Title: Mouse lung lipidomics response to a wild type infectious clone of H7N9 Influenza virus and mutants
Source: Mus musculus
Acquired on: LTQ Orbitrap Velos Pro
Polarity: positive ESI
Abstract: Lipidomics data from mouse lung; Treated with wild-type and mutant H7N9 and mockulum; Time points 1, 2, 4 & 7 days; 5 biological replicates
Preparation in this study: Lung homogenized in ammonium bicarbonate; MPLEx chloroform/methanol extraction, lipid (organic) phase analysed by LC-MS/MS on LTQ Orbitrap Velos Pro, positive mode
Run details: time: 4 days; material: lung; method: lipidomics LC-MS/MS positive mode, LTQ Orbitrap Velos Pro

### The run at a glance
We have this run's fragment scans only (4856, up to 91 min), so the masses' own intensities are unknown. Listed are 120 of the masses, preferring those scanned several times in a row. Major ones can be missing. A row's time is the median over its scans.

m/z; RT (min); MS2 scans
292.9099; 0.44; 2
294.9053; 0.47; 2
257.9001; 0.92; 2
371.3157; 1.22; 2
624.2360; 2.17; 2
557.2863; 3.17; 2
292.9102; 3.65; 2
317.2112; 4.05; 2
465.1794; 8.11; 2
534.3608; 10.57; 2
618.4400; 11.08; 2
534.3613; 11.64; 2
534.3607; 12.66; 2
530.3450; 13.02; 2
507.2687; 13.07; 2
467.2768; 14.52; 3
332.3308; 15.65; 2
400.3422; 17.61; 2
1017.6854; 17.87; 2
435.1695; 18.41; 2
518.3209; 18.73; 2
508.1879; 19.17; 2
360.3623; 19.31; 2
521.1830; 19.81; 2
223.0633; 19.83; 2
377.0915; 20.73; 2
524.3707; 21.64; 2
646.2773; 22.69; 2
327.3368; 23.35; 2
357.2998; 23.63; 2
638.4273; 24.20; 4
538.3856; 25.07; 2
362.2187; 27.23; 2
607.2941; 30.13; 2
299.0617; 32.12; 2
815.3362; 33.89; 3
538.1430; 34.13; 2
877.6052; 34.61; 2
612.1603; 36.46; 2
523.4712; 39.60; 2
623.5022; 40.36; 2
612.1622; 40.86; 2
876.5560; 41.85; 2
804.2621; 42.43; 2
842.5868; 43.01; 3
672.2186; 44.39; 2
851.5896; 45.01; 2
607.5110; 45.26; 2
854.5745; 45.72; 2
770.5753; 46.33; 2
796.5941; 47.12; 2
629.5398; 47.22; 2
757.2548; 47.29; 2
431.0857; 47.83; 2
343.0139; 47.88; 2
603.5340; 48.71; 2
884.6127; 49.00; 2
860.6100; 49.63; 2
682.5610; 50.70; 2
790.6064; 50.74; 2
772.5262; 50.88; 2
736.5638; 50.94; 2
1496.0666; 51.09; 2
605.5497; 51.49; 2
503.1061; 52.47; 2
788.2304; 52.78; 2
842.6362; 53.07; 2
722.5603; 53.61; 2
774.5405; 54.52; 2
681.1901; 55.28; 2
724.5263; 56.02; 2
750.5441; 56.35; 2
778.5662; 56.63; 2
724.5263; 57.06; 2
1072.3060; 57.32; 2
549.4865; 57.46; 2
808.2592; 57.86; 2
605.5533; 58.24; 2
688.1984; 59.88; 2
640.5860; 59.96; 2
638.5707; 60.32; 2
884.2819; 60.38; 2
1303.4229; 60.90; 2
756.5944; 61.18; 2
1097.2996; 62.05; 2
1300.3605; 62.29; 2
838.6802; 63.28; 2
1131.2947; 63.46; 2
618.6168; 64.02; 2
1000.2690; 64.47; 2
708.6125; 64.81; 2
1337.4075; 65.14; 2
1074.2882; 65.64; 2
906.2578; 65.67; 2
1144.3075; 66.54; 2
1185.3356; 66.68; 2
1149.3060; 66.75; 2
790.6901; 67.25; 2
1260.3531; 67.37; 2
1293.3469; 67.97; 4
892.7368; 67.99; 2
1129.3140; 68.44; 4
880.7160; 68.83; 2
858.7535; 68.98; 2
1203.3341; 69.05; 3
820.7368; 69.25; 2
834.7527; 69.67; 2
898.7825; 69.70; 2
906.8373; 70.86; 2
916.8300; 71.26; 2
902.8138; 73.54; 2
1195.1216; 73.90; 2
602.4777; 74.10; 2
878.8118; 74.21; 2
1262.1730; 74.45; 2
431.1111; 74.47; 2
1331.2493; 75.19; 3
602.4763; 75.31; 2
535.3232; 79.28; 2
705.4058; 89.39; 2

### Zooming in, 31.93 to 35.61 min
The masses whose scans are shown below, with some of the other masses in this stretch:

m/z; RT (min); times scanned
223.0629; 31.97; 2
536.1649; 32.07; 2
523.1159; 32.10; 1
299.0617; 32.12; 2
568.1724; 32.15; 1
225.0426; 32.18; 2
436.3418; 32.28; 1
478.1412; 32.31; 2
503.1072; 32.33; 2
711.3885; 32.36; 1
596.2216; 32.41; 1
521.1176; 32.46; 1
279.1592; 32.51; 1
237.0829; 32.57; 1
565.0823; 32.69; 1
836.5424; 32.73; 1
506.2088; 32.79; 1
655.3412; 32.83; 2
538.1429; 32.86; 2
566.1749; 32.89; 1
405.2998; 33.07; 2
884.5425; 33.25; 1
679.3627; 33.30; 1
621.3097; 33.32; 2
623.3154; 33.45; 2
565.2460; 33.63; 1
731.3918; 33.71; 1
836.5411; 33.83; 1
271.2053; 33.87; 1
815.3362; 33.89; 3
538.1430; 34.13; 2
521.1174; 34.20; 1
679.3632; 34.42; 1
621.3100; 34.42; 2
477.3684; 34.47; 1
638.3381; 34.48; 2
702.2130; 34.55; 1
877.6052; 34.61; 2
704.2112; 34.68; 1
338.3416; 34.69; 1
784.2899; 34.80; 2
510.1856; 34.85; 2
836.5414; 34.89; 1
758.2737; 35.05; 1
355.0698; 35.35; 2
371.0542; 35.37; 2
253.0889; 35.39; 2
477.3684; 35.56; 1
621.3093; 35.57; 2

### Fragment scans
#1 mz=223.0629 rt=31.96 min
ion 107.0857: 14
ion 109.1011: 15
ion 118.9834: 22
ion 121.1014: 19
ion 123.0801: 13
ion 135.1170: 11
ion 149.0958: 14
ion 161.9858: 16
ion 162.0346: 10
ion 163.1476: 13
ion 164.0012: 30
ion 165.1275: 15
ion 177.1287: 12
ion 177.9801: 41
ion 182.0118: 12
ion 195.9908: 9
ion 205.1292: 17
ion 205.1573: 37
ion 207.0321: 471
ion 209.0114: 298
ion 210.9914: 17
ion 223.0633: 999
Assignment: Likely siloxane background ion. This scan alone may not settle the call. Estimated probability 0.93.

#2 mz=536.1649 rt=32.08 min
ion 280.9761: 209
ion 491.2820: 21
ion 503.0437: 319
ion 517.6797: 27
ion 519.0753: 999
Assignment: Likely siloxane background ion. This scan alone may not settle the call. Estimated probability 0.93.

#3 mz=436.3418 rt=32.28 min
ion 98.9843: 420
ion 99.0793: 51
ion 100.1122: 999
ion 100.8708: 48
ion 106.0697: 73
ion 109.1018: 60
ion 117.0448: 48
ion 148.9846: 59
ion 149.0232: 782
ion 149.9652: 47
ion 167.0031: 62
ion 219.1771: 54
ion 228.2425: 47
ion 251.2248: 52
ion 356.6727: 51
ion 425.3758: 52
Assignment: Small ions: 109.1018 C8H13+, 100.1122 C6H14N+.

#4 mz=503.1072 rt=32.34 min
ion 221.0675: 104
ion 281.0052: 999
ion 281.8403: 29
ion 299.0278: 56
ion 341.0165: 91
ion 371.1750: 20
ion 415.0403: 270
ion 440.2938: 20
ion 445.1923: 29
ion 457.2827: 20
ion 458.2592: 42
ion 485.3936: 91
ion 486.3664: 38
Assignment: Likely siloxane background ion. This scan alone may not settle the call. Estimated probability 0.93.

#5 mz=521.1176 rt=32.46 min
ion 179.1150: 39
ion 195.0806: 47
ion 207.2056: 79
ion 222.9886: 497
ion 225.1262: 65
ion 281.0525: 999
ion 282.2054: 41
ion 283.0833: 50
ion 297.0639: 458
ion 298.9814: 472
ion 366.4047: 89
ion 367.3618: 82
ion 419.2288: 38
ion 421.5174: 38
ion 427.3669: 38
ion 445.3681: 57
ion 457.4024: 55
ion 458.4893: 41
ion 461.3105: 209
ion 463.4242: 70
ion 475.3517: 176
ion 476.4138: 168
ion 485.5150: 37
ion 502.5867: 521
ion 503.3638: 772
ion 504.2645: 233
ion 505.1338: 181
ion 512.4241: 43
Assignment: Likely siloxane background ion. This scan alone may not settle the call. Estimated probability 0.93.

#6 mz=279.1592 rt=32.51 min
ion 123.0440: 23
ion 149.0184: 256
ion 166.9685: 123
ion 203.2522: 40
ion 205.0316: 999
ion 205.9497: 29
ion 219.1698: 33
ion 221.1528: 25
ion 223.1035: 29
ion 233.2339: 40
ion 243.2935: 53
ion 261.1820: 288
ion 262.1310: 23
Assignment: Best ion formula, uncertain: C16H23O4+. This scan alone may not settle the call. Much of the strong signal is not assigned to this ion.

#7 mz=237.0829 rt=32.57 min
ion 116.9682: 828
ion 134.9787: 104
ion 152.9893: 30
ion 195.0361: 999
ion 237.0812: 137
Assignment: Likely inorganic or metal-containing ion. Estimated probability 0.93.

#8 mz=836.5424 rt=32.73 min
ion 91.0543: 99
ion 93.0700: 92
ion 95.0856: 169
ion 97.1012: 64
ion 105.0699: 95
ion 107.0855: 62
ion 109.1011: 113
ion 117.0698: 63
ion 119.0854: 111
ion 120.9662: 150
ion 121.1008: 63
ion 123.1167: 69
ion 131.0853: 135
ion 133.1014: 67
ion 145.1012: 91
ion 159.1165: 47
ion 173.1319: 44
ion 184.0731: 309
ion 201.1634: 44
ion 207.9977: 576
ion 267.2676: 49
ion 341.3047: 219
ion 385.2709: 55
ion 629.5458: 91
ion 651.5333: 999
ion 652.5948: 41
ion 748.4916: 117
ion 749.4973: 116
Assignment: PS 40:6, C46H78NO10P, [M+H]+; phosphatidylserine by its class-specific fragments.
Peaks:
- m/z 748.4916 C42H71NO8P+ (C4H8O2 lost)
- m/z 385.2709 C18H42O6P+
- m/z 341.3047 C21H41O3+
- m/z 267.2676 C18H35O+
- m/z 201.1634 C15H21+
- m/z 173.1319 C13H17+
- m/z 159.1165 C12H15+
- m/z 145.1012 C11H13+
- m/z 133.1014 C10H13+
- m/z 131.0853 C10H11+
- m/z 123.1167 C9H15+
- m/z 121.1008 C9H13+
- m/z 119.0854 C9H11+
- m/z 117.0698 C9H9+
- m/z 109.1011 C8H13+
- m/z 107.0855 C8H11+
- m/z 105.0699 C8H9+
- m/z 97.1012 C7H13+
- m/z 95.0856 C7H11+
- m/z 93.0700 C7H9+
- m/z 91.0543 C7H7+

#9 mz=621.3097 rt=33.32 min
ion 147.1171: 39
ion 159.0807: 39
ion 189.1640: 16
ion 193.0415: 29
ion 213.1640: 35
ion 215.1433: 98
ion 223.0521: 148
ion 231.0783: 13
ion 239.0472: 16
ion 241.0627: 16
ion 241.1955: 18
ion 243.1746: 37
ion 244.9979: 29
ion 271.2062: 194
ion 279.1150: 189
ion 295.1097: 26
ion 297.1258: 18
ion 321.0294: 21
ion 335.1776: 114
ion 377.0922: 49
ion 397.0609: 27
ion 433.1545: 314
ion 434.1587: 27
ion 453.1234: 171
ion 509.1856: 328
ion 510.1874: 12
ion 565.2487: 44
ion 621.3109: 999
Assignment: Ion C33H51O7P2+, likely [M+H]+ of C33H50O7P2; structure open. Estimated probability 0.96. Class: Benzene and substituted derivatives.
Peaks:
- m/z 621.3109 precursor
- m/z 565.2487 C29H43O7P2+ (C4H8 lost)
- m/z 509.1856 C25H35O7P2+ (C8H16 lost)
- m/z 453.1234 C21H27O7P2+ (C12H24 lost)
- m/z 433.1545 C19H31O7P2+ (C14H20 lost)
- m/z 397.0609 C17H19O7P2+
- m/z 377.0922 C15H23O7P2+
- m/z 335.1776 C19H28O3P+
- m/z 321.0294 C11H15O7P2+
- m/z 297.1258 C15H22O4P+
- m/z 295.1097 C15H20O4P+
- m/z 279.1150 C15H20O3P+
- m/z 271.2062 C19H27O+
- m/z 244.9979 C5H11O7P2+
- m/z 243.1746 C17H23O+
- m/z 241.1955 C18H25+
- m/z 241.0627 C11H14O4P+
- m/z 239.0472 C11H12O4P+
- m/z 231.0783 C10H16O4P+
- m/z 223.0521 C11H12O3P+
- m/z 215.1433 C15H19O+
- m/z 213.1640 C16H21+
- m/z 189.1640 C14H21+
- m/z 159.0807 C11H11O+
- m/z 147.1171 C11H15+

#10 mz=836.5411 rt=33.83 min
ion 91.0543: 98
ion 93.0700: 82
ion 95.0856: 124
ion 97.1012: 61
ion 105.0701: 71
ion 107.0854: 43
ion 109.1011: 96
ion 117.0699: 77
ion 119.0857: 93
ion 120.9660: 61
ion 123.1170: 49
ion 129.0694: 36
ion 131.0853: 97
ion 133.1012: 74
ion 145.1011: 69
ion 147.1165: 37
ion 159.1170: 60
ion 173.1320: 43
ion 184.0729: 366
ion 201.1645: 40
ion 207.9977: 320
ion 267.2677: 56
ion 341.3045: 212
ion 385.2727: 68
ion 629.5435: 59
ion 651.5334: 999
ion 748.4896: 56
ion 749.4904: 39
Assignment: Level 3: PS 40:6 | C46H78NO10P | [M+H]+. Sum composition; the individual chains are not resolved.
Peaks:
- m/z 748.4896 C42H71NO8P+ (C4H8O2 lost)
- m/z 341.3045 C21H41O3+
- m/z 267.2677 C18H35O+
- m/z 173.1320 C13H17+
- m/z 159.1170 C12H15+
- m/z 145.1011 C11H13+
- m/z 133.1012 C10H13+
- m/z 131.0853 C10H11+
- m/z 123.1170 C9H15+
- m/z 119.0857 C9H11+
- m/z 117.0699 C9H9+
- m/z 109.1011 C8H13+
- m/z 107.0854 C8H11+
- m/z 105.0701 C8H9+
- m/z 97.1012 C7H13+
- m/z 95.0856 C7H11+
- m/z 93.0700 C7H9+
- m/z 91.0543 C7H7+

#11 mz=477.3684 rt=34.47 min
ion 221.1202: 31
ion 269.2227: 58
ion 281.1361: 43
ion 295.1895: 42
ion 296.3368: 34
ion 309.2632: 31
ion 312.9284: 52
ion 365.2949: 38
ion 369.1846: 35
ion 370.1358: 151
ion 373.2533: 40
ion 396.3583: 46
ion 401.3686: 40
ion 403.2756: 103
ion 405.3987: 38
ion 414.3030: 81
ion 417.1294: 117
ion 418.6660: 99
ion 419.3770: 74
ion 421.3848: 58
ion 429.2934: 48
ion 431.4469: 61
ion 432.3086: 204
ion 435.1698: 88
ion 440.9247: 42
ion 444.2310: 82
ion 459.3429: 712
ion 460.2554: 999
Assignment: Best ion formula, uncertain: C28H49N2O4+. This scan alone may not settle the call. Much of the strong signal is not assigned to this ion.

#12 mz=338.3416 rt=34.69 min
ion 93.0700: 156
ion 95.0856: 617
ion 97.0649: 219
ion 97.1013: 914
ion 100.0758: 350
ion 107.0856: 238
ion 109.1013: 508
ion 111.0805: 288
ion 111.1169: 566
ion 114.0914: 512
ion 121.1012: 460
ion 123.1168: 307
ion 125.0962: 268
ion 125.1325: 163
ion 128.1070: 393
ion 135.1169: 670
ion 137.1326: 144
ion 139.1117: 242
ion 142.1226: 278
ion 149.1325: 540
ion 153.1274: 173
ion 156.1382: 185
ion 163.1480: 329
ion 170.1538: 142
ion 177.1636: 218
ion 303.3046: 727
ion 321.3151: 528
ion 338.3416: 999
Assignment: [M+H]+ of FA 22:1 amide, C22H43NO. Estimated probability 0.98.
Peaks:
- m/z 338.3416 precursor
- m/z 321.3151 C22H41O+ (NH3 lost)
- m/z 303.3046 C22H39+ (H2O + NH3 lost)
- m/z 177.1636 C13H21+
- m/z 170.1538 C10H20NO+ (C12H24 lost)
- m/z 163.1480 C12H19+
- m/z 156.1382 C9H18NO+ (C13H26 lost)
- m/z 153.1274 C10H17O+ (C12H27N lost)
- m/z 149.1325 C11H17+
- m/z 142.1226 C8H16NO+ (C14H28 lost)
- m/z 139.1117 C9H15O+ (C13H29N lost)
- m/z 137.1326 C10H17+
- m/z 135.1169 C10H15+
- m/z 128.1070 C7H14NO+
- m/z 125.1325 C9H17+
- m/z 125.0962 C8H13O+
- m/z 123.1168 C9H15+
- m/z 121.1012 C9H13+
- m/z 114.0914 C6H12NO+
- m/z 111.1169 C8H15+
- m/z 111.0805 C7H11O+
- m/z 109.1013 C8H13+
- m/z 107.0856 C8H11+
- m/z 100.0758 C5H10NO+
- m/z 97.1013 C7H13+
- m/z 97.0649 C6H9O+
- m/z 95.0856 C7H11+
- m/z 93.0700 C7H9+

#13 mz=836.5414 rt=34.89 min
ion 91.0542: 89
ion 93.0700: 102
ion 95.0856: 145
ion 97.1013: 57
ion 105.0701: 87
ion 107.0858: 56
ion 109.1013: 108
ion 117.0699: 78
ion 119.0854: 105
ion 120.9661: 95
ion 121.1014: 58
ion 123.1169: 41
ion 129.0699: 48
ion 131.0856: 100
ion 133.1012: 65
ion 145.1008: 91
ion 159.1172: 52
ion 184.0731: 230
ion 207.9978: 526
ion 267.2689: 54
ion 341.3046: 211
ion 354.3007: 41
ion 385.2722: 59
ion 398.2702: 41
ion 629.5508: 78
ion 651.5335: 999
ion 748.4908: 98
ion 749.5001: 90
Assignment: Fragments are those of a phosphatidylserine. Mass fits PS 40:6, C46H78NO10P, as [M+H]+.
Peaks:
- m/z 748.4908 C42H71NO8P+ (C4H8O2 lost)
- m/z 629.5508 C41H73O4+
- m/z 398.2702 C25H36NO3+
- m/z 354.3007 C21H40NO3+
- m/z 341.3046 C21H41O3+
- m/z 267.2689 C18H35O+
- m/z 159.1172 C12H15+
- m/z 145.1008 C11H13+
- m/z 133.1012 C10H13+
- m/z 131.0856 C10H11+
- m/z 129.0699 C10H9+
- m/z 123.1169 C9H15+
- m/z 121.1014 C9H13+
- m/z 119.0854 C9H11+
- m/z 117.0699 C9H9+
- m/z 109.1013 C8H13+
- m/z 107.0858 C8H11+
- m/z 105.0701 C8H9+
- m/z 97.1013 C7H13+
- m/z 95.0856 C7H11+
- m/z 93.0700 C7H9+
- m/z 91.0542 C7H7+

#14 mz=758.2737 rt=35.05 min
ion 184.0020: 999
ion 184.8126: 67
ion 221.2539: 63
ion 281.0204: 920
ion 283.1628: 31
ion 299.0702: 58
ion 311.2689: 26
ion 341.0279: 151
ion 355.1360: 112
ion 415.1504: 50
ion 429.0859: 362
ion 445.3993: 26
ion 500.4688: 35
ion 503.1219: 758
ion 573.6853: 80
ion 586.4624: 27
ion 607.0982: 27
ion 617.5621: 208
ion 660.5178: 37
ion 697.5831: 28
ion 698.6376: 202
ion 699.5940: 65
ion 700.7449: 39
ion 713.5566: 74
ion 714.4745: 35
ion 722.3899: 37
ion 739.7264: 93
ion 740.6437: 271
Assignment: Candidate ion formulas, none certain: C40H44N3O10S+, score 0.14.

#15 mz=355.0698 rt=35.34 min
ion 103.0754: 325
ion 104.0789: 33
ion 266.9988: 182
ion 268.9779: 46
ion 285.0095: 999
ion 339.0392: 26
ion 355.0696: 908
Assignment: Likely siloxane background ion. Estimated probability 0.95.

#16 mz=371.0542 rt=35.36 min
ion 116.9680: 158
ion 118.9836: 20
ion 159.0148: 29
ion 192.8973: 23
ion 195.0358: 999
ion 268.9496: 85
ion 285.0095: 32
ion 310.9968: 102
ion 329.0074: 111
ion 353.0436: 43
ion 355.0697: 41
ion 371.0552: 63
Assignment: Likely metal adduct ion. This scan alone may not settle the call. Estimated probability 0.76.

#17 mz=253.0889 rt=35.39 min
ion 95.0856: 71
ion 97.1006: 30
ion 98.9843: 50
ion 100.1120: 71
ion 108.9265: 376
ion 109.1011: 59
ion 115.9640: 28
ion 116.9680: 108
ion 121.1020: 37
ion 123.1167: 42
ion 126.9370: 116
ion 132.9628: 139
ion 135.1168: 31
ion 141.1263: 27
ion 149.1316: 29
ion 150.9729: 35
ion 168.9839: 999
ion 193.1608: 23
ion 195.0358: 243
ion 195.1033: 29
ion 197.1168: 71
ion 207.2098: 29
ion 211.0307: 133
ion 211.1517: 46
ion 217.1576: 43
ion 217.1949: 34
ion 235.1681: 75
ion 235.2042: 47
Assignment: Small ions: 109.1011 C8H13+, 95.0856 C7H11+.

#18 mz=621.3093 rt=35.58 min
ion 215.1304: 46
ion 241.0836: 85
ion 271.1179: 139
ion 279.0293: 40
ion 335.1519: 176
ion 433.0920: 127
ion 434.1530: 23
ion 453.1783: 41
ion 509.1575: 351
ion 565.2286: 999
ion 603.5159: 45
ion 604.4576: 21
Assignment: Composition C33H51O7P2+; not identified further. This scan alone may not settle the call. Much of the strong signal is not assigned to this ion.

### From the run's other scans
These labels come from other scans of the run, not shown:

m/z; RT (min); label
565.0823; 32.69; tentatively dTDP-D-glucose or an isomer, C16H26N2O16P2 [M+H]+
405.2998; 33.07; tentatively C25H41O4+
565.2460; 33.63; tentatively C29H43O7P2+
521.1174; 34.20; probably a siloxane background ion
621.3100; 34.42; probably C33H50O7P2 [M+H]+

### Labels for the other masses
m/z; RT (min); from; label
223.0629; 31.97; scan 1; probably a siloxane background ion
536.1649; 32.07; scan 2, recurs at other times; probably a siloxane background ion (perhaps background, or a peak's tail)
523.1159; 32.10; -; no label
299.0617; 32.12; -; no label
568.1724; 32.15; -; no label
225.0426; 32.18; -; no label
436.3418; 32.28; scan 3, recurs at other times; no label (perhaps background, or a peak's tail)
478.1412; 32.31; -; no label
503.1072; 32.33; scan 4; probably a siloxane background ion
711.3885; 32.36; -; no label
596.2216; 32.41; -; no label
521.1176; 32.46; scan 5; probably a siloxane background ion
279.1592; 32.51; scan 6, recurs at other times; tentatively C16H23O4+ (the spectrum may be mixed) (perhaps background, or a peak's tail)
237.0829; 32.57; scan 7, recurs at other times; probably an inorganic or metal-containing ion (perhaps background, or a peak's tail)
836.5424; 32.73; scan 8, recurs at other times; PS 40:6, C46H78NO10P [M+H]+ (perhaps background, or a peak's tail)
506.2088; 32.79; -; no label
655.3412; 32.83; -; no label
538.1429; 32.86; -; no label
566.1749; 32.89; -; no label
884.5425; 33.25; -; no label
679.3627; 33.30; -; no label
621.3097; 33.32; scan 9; probably C33H50O7P2 [M+H]+
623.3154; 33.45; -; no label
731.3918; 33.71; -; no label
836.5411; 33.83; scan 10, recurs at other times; PS 40:6, C46H78NO10P [M+H]+ (perhaps background, or a peak's tail)
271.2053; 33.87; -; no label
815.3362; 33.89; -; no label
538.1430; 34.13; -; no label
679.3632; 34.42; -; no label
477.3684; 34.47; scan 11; tentatively C28H49N2O4+ (the spectrum may be mixed)
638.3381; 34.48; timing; probably [M+NH4]+ of the molecule that gives 621.3100 (C33H50O7P2)
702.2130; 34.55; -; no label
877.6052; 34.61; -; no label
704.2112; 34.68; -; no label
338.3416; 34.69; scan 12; FA 22:1 amide, C22H43NO [M+H]+, usually a lab contaminant
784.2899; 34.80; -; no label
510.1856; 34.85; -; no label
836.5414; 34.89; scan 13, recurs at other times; PS 40:6, C46H78NO10P [M+H]+ (perhaps background, or a peak's tail)
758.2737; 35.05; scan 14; no label
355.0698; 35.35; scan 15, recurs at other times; probably a siloxane background ion (perhaps background, or a peak's tail)
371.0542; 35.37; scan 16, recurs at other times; probably a metal adduct ion (perhaps background, or a peak's tail)
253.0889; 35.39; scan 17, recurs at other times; no label (perhaps background, or a peak's tail)
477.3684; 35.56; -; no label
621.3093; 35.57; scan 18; probably C33H51O7P2+ (the spectrum may be mixed)

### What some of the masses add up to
- At 34.42 min, 2 masses probably come from one molecule, C33H50O7P2: 621.3100 [M+H]+ and 638.3381 [M+NH4]+.